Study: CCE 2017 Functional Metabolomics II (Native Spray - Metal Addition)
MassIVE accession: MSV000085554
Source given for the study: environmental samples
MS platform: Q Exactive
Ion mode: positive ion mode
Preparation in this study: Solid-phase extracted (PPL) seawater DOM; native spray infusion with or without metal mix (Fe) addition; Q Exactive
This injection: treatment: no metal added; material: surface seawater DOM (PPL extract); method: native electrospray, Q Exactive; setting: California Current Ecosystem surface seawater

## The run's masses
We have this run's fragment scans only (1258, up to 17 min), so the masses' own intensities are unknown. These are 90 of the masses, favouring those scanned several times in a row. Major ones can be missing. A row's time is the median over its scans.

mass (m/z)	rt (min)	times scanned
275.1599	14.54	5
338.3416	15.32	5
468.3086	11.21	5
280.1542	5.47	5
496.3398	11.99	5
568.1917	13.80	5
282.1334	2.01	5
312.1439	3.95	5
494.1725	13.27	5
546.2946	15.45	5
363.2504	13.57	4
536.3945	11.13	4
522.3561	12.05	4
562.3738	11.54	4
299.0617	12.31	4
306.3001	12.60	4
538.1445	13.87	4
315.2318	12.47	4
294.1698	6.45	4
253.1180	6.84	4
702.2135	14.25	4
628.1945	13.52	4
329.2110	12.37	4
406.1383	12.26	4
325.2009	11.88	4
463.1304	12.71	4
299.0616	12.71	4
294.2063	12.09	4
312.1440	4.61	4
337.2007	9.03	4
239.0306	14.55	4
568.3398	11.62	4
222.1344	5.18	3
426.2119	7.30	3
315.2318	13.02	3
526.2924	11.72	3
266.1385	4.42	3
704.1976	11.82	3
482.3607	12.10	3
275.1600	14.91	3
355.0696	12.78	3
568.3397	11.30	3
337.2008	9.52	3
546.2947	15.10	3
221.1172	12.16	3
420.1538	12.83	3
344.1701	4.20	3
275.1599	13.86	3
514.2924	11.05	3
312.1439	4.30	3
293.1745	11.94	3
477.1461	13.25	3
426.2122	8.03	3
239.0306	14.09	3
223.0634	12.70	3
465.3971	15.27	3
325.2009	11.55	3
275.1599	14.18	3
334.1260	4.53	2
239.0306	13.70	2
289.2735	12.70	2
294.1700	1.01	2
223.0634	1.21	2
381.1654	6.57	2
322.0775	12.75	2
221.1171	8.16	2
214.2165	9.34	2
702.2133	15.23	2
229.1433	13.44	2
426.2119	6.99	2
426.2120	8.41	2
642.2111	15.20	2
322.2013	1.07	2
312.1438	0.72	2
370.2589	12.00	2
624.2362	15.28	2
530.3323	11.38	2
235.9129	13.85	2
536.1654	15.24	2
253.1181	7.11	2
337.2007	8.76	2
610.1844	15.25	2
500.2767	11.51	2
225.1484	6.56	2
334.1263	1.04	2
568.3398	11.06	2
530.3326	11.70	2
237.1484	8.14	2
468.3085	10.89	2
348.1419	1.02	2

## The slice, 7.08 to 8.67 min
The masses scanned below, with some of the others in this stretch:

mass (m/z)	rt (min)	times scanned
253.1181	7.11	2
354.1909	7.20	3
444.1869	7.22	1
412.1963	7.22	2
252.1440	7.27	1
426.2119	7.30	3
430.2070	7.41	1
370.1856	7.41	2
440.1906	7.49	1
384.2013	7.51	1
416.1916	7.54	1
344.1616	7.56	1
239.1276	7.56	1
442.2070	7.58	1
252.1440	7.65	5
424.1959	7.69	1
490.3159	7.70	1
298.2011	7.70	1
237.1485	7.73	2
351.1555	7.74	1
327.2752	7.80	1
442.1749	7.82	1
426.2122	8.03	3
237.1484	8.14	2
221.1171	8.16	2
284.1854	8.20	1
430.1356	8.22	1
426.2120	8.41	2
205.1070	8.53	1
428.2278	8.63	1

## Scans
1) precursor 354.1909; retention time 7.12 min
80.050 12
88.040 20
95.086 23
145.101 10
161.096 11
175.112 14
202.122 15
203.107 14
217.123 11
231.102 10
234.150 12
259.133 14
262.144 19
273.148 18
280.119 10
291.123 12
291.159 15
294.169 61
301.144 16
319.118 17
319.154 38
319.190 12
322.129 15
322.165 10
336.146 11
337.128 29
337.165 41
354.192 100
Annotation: Ion formula C18H28NO6+; adduct and structure open.
Fragment ions: m/z 354.192 precursor; m/z 337.165 C18H25O6+ loss of NH3; m/z 322.165 C17H24NO5+ loss of CH4O; m/z 319.154 C18H23O5+ loss of H2O + NH3; m/z 301.144 C18H21O4+ loss of 2 H2O + NH3; m/z 291.123 C16H19O5+; m/z 280.119 C14H18NO5+ loss of C4H10O; m/z 273.148 C17H21O3+; m/z 262.144 C15H20NO3+ loss of C3H8O3; m/z 259.133 C16H19O3+; m/z 234.150 C14H20NO2+; m/z 217.123 C14H17O2+; m/z 203.107 C13H15O2+; m/z 175.112 C12H15O+; m/z 161.096 C11H13O+; m/z 145.101 C11H13+; m/z 95.086 C7H11+; m/z 88.040 C3H6NO2+; m/z 80.050 C5H6N+

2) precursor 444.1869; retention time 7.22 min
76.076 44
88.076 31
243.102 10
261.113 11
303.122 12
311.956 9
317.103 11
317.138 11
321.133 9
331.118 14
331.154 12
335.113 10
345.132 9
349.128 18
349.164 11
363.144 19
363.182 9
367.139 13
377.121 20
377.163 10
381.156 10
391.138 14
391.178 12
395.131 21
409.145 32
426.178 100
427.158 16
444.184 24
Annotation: Best ion formula, uncertain: C20H30NO10+.
Fragment ions: m/z 444.184 precursor; m/z 426.178 C20H28NO9+ loss of H2O; m/z 381.156 C19H25O8+ loss of CH5NO2; m/z 367.139 C18H23O8+ loss of C2H7NO2; m/z 363.144 C19H23O7+; m/z 349.164 C19H25O6+ loss of CH5NO4; m/z 349.128 C18H21O7+; m/z 335.113 C17H19O7+; m/z 331.154 C19H23O5+; m/z 331.118 C18H19O6+; m/z 321.133 C17H21O6+; m/z 317.103 C17H17O6+; m/z 261.113 C15H17O4+; m/z 243.102 C15H15O3+

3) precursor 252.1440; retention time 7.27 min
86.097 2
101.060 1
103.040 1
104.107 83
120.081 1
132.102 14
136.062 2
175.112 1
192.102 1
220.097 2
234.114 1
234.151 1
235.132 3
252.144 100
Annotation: Ion C10H22NO6+, likely [M]+ of C10H22NO6; structure open.
Structure candidates for C10H22NO6 [M]+, most likely first: 0.20 C[N+](C)(C)CCOC(=O)C(O)C(O)C(O)CO (in silico); 0.80 other
Fragment ions: m/z 252.144 precursor; m/z 132.102 C6H14NO2+; m/z 104.107 C5H14NO+

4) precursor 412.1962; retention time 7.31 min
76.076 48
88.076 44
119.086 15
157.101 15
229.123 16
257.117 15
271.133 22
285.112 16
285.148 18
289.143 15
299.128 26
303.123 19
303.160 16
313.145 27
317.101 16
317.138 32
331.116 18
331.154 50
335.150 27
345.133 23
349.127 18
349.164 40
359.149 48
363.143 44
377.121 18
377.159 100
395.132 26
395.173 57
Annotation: Ion formula C20H30NO8+; adduct and structure open.
Fragment ions: m/z 395.173 C20H27O8+ loss of NH3; m/z 377.159 C20H25O7+ loss of H2O + NH3; m/z 359.149 C20H23O6+ loss of 2 H2O + NH3; m/z 349.164 C19H25O6+ loss of CH5NO2; m/z 345.133 C19H21O6+; m/z 335.150 C18H23O6+ loss of C2H7NO2; m/z 331.154 C19H23O5+; m/z 317.138 C18H21O5+; m/z 313.145 C19H21O4+; m/z 303.160 C18H23O4+; m/z 303.123 C17H19O5+; m/z 299.128 C18H19O4+; m/z 289.143 C17H21O4+; m/z 285.112 C17H17O4+; m/z 271.133 C17H19O3+; m/z 229.123 C15H17O2+; m/z 157.101 C12H13+; m/z 119.086 C9H11+

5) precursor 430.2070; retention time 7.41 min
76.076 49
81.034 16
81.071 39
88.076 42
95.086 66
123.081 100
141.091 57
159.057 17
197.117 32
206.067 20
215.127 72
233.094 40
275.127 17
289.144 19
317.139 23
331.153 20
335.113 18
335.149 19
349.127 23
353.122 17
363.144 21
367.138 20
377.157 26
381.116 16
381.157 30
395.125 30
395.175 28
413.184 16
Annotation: Ion formula C20H32NO9+; adduct and structure open.
Fragment ions: m/z 413.184 C20H29O9+ loss of NH3; m/z 381.157 C19H25O8+; m/z 367.138 C18H23O8+; m/z 363.144 C19H23O7+; m/z 335.149 C18H23O6+; m/z 335.113 C17H19O7+; m/z 317.139 C18H21O5+; m/z 289.144 C17H21O4+; m/z 206.067 C7H12NO6+; m/z 197.117 C11H17O3+; m/z 141.091 C8H13O2+; m/z 123.081 C8H11O+; m/z 95.086 C7H11+; m/z 81.071 C6H9+; m/z 81.034 C5H5O+

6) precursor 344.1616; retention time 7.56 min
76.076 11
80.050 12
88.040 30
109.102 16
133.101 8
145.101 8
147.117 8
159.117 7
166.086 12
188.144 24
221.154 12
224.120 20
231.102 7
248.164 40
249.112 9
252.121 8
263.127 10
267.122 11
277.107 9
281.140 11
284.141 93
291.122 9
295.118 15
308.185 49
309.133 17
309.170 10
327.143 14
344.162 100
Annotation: Neutral losses: HCl to 308.185, C2H4O2 to 284.141. Small ions: 159.117 C12H15+, 147.117 C11H15+, 145.101 C11H13+, 133.101 C10H13+, 109.102 C8H13+, 88.040 C3H6NO2+, 80.050 C5H6N+, 76.076 C3H10NO+.

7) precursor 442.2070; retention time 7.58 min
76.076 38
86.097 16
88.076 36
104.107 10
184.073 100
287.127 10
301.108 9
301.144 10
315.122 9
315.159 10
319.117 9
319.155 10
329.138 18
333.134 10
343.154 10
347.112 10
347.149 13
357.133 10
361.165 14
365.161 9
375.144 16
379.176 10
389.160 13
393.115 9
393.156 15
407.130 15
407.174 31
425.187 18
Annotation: Small ions: 104.107 C5H14NO+, 88.076 C4H10NO+, 86.097 C5H12N+, 76.076 C3H10NO+.

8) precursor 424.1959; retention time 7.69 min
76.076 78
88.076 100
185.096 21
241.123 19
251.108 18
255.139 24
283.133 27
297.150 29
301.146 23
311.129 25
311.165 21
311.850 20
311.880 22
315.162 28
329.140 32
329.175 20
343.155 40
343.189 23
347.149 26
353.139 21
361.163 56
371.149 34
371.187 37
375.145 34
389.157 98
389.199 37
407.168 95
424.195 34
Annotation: Best ion formula, uncertain: C21H30NO8+.
Fragment ions: m/z 424.195 precursor; m/z 375.145 C20H23O7+; m/z 371.149 C21H23O6+ loss of 2 H2O + NH3; m/z 353.139 C21H21O5+; m/z 347.149 C19H23O6+ loss of C2H7NO2; m/z 343.155 C20H23O5+; m/z 329.175 C20H25O4+ loss of CH5NO4; m/z 329.140 C19H21O5+; m/z 315.162 C19H23O4+; m/z 311.165 C20H23O3+; m/z 311.129 C19H19O4+; m/z 297.150 C19H21O3+; m/z 283.133 C18H19O3+; m/z 255.139 C17H19O2+; m/z 241.123 C16H17O2+; m/z 185.096 C13H13O+

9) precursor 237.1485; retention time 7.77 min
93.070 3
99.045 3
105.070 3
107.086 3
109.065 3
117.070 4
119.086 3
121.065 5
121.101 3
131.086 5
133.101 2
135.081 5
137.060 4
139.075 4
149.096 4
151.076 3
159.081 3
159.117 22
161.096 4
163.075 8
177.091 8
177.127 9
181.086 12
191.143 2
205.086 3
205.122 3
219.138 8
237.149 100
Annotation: Ion C14H21O3+, likely [M+H]+ of C14H20O3; structure open.
Fragment ions: m/z 237.149 precursor; m/z 219.138 C14H19O2+ loss of H2O; m/z 205.122 C13H17O2+ loss of CH4O; m/z 191.143 C13H19O+ loss of CH2O2; m/z 181.086 C10H13O3+ loss of C4H8; m/z 177.127 C12H17O+ loss of C2H4O2; m/z 177.091 C11H13O2+ loss of C3H8O; m/z 163.075 C10H11O2+ loss of C4H10O; m/z 161.096 C11H13O+ loss of C3H8O2; m/z 159.117 C12H15+ loss of C2H6O3; m/z 159.081 C11H11O+; m/z 151.076 C9H11O2+ loss of C5H10O; m/z 149.096 C10H13O+ loss of C4H8O2; m/z 139.075 C8H11O2+ loss of C6H10O; m/z 137.060 C8H9O2+; m/z 135.081 C9H11O+; m/z 133.101 C10H13+; m/z 131.086 C10H11+; m/z 121.101 C9H13+; m/z 121.065 C8H9O+; m/z 119.086 C9H11+; m/z 117.070 C9H9+; m/z 109.065 C7H9O+; m/z 107.086 C8H11+; m/z 105.070 C8H9+; m/z 99.045 C5H7O2+; m/z 93.070 C7H9+

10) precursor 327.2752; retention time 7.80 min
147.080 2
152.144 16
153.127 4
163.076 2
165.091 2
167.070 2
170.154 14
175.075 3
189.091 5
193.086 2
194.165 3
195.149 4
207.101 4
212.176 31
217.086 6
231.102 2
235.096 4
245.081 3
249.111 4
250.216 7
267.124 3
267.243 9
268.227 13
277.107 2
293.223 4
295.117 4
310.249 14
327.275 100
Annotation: Ion C17H35N4O2+, likely [M+H]+ of C17H34N4O2; structure open.
Fragment ions: m/z 327.275 precursor; m/z 310.249 C17H32N3O2+ loss of NH3; m/z 267.243 C16H31N2O+ loss of CH4N2O; m/z 212.176 C11H22N3O+; m/z 195.149 C11H19N2O+; m/z 175.075 C11H11O2+; m/z 170.154 C10H20NO+; m/z 165.091 C10H13O2+; m/z 163.076 C10H11O2+; m/z 153.127 C10H17O+; m/z 152.144 C10H18N+; m/z 147.080 C10H11O+

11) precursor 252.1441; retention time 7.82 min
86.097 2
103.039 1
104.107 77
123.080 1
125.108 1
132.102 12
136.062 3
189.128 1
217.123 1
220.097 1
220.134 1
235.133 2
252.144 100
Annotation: Ion C10H22NO6+, likely [M]+ of C10H22NO6; structure open.
Structure candidates for C10H22NO6 [M]+, most likely first: 0.20 C[N+](C)(C)CCOC(=O)C(O)C(O)C(O)CO (in silico); 0.80 other
Fragment ions: m/z 252.144 precursor; m/z 132.102 C6H14NO2+; m/z 104.107 C5H14NO+

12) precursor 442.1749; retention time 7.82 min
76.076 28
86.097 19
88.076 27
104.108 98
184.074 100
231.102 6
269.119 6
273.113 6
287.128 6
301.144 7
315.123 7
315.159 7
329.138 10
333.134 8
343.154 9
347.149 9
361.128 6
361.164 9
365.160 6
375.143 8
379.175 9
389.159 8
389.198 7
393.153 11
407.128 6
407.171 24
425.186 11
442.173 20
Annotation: Small ions: 104.108 C5H14NO+, 88.076 C4H10NO+, 86.097 C5H12N+, 76.076 C3H10NO+. Often a marker: 104.108 (choline); isomers are possible. Ranked ion formulas (unconfirmed): C16H35ClNNaO7P+, score 0.46; C19H29N3O7P+, score 0.10.

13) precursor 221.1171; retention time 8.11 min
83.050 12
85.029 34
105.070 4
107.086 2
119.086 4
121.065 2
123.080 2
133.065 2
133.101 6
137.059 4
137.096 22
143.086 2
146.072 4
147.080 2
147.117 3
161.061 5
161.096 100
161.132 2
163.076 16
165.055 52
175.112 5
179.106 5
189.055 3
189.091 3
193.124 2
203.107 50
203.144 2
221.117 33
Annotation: Ion formula C13H17O3+; adduct and structure open.
Fragment ions: m/z 221.117 precursor; m/z 203.107 C13H15O2+ loss of H2O; m/z 175.112 C12H15O+ loss of CH2O2; m/z 165.055 C9H9O3+ loss of C4H8; m/z 163.076 C10H11O2+ loss of C3H6O; m/z 161.096 C11H13O+ loss of C2H4O2; m/z 161.061 C10H9O2+ loss of C3H8O; m/z 137.096 C9H13O+ loss of C4H4O2; m/z 137.059 C8H9O2+ loss of C5H8O; m/z 133.101 C10H13+ loss of C3H4O3; m/z 119.086 C9H11+; m/z 105.070 C8H9+; m/z 85.029 C4H5O2+; m/z 83.050 C5H7O+

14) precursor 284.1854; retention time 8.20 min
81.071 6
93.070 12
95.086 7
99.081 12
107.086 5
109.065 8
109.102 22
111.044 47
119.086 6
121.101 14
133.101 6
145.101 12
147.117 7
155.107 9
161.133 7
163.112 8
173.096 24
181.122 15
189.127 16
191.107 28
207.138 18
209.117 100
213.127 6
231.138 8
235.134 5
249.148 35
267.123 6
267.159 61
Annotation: Ion C15H26NO4+, likely [M+NH4]+ of C15H22O4; structure open.
Fragment ions: m/z 267.159 C15H23O4+ loss of NH3; m/z 249.148 C15H21O3+ loss of H2O + NH3; m/z 235.134 C14H19O3+; m/z 231.138 C15H19O2+ loss of 2 H2O + NH3; m/z 209.117 C12H17O3+ loss of C3H9NO; m/z 191.107 C12H15O2+; m/z 189.127 C13H17O+; m/z 181.122 C11H17O2+; m/z 173.096 C12H13O+; m/z 163.112 C11H15O+; m/z 161.133 C12H17+; m/z 155.107 C9H15O2+; m/z 147.117 C11H15+; m/z 145.101 C11H13+; m/z 133.101 C10H13+; m/z 121.101 C9H13+; m/z 119.086 C9H11+; m/z 111.044 C6H7O2+; m/z 109.102 C8H13+; m/z 109.065 C7H9O+; m/z 107.086 C8H11+; m/z 99.081 C6H11O+; m/z 95.086 C7H11+; m/z 93.070 C7H9+; m/z 81.071 C6H9+

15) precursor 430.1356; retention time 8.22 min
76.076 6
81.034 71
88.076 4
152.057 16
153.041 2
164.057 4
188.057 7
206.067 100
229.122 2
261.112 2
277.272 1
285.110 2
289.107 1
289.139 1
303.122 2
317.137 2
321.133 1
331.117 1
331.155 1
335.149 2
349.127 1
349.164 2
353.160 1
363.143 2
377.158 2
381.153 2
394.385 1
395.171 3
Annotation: Small ions: 81.034 C5H5O+, 76.076 C3H10NO+.

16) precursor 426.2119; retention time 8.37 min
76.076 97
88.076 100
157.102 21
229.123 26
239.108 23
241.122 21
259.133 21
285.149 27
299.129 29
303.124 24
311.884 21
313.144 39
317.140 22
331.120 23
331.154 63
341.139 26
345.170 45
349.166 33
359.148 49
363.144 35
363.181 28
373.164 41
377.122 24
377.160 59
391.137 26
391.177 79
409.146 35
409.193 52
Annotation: Ion formula C21H32NO8+; adduct and structure open.
Fragment ions: m/z 391.177 C21H27O7+ loss of H2O + NH3; m/z 377.160 C20H25O7+; m/z 363.181 C20H27O6+ loss of CH5NO2; m/z 363.144 C19H23O7+; m/z 349.166 C19H25O6+ loss of C2H7NO2; m/z 345.170 C20H25O5+; m/z 341.139 C20H21O5+; m/z 331.154 C19H23O5+; m/z 331.120 C18H19O6+; m/z 317.140 C18H21O5+; m/z 313.144 C19H21O4+; m/z 299.129 C18H19O4+; m/z 285.149 C18H21O3+; m/z 259.133 C16H19O3+; m/z 229.123 C15H17O2+; m/z 157.102 C12H13+

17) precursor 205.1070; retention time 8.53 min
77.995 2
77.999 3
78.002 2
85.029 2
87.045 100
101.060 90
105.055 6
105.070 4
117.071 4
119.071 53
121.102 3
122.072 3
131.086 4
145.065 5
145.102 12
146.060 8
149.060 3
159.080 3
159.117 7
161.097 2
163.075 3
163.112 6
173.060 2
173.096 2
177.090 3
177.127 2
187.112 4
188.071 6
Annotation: Ion C9H17O5+, likely [M+H]+ of C9H16O5; structure open.
Fragment ions: m/z 119.071 C5H11O3+ loss of C4H6O2; m/z 105.055 C4H9O3+; m/z 101.060 C5H9O2+; m/z 87.045 C4H7O2+

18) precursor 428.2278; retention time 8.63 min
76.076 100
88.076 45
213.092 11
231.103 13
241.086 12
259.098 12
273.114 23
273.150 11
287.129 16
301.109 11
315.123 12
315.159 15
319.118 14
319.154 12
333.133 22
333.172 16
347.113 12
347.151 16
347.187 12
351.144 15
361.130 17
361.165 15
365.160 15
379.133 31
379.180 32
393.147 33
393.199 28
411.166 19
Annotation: Best ion formula, uncertain: C21H34NO8+.
Fragment ions: m/z 365.160 C19H25O7+; m/z 361.165 C20H25O6+; m/z 351.144 C18H23O7+; m/z 347.187 C20H27O5+; m/z 347.151 C19H23O6+; m/z 333.172 C19H25O5+; m/z 333.133 C18H21O6+; m/z 319.154 C18H23O5+; m/z 315.159 C19H23O4+; m/z 315.123 C18H19O5+; m/z 231.103 C14H15O3+; m/z 213.092 C14H13O2+

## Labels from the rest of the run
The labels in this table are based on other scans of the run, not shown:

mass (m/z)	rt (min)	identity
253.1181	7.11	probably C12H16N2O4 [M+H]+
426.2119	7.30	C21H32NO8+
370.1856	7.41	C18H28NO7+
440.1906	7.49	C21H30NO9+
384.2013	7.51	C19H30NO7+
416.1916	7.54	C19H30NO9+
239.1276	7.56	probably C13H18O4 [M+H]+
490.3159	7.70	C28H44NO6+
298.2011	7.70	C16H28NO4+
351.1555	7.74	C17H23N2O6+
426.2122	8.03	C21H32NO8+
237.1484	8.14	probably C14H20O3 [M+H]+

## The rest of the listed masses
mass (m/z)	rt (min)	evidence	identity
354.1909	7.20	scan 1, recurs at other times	C18H28NO6+ (perhaps background, or a peak's tail)
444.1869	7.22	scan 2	tentatively C20H30NO10+
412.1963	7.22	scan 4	C20H30NO8+
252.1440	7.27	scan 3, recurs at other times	probably C10H22NO6 [M]+ (perhaps background, or a peak's tail)
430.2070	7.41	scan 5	C20H32NO9+
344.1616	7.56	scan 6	unassigned
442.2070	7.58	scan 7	unassigned
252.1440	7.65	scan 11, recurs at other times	probably C10H22NO6 [M]+ (perhaps background, or a peak's tail)
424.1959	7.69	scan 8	tentatively C21H30NO8+
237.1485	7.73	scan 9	probably C14H20O3 [M+H]+
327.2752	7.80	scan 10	probably C17H34N4O2 [M+H]+
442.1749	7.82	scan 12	unassigned
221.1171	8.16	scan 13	C13H17O3+
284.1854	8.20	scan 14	probably C15H22O4 [M+NH4]+
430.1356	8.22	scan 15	unassigned
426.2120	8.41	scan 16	C21H32NO8+
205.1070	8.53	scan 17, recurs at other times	probably C9H16O5 [M+H]+ (perhaps background, or a peak's tail)
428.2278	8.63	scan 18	tentatively C21H34NO8+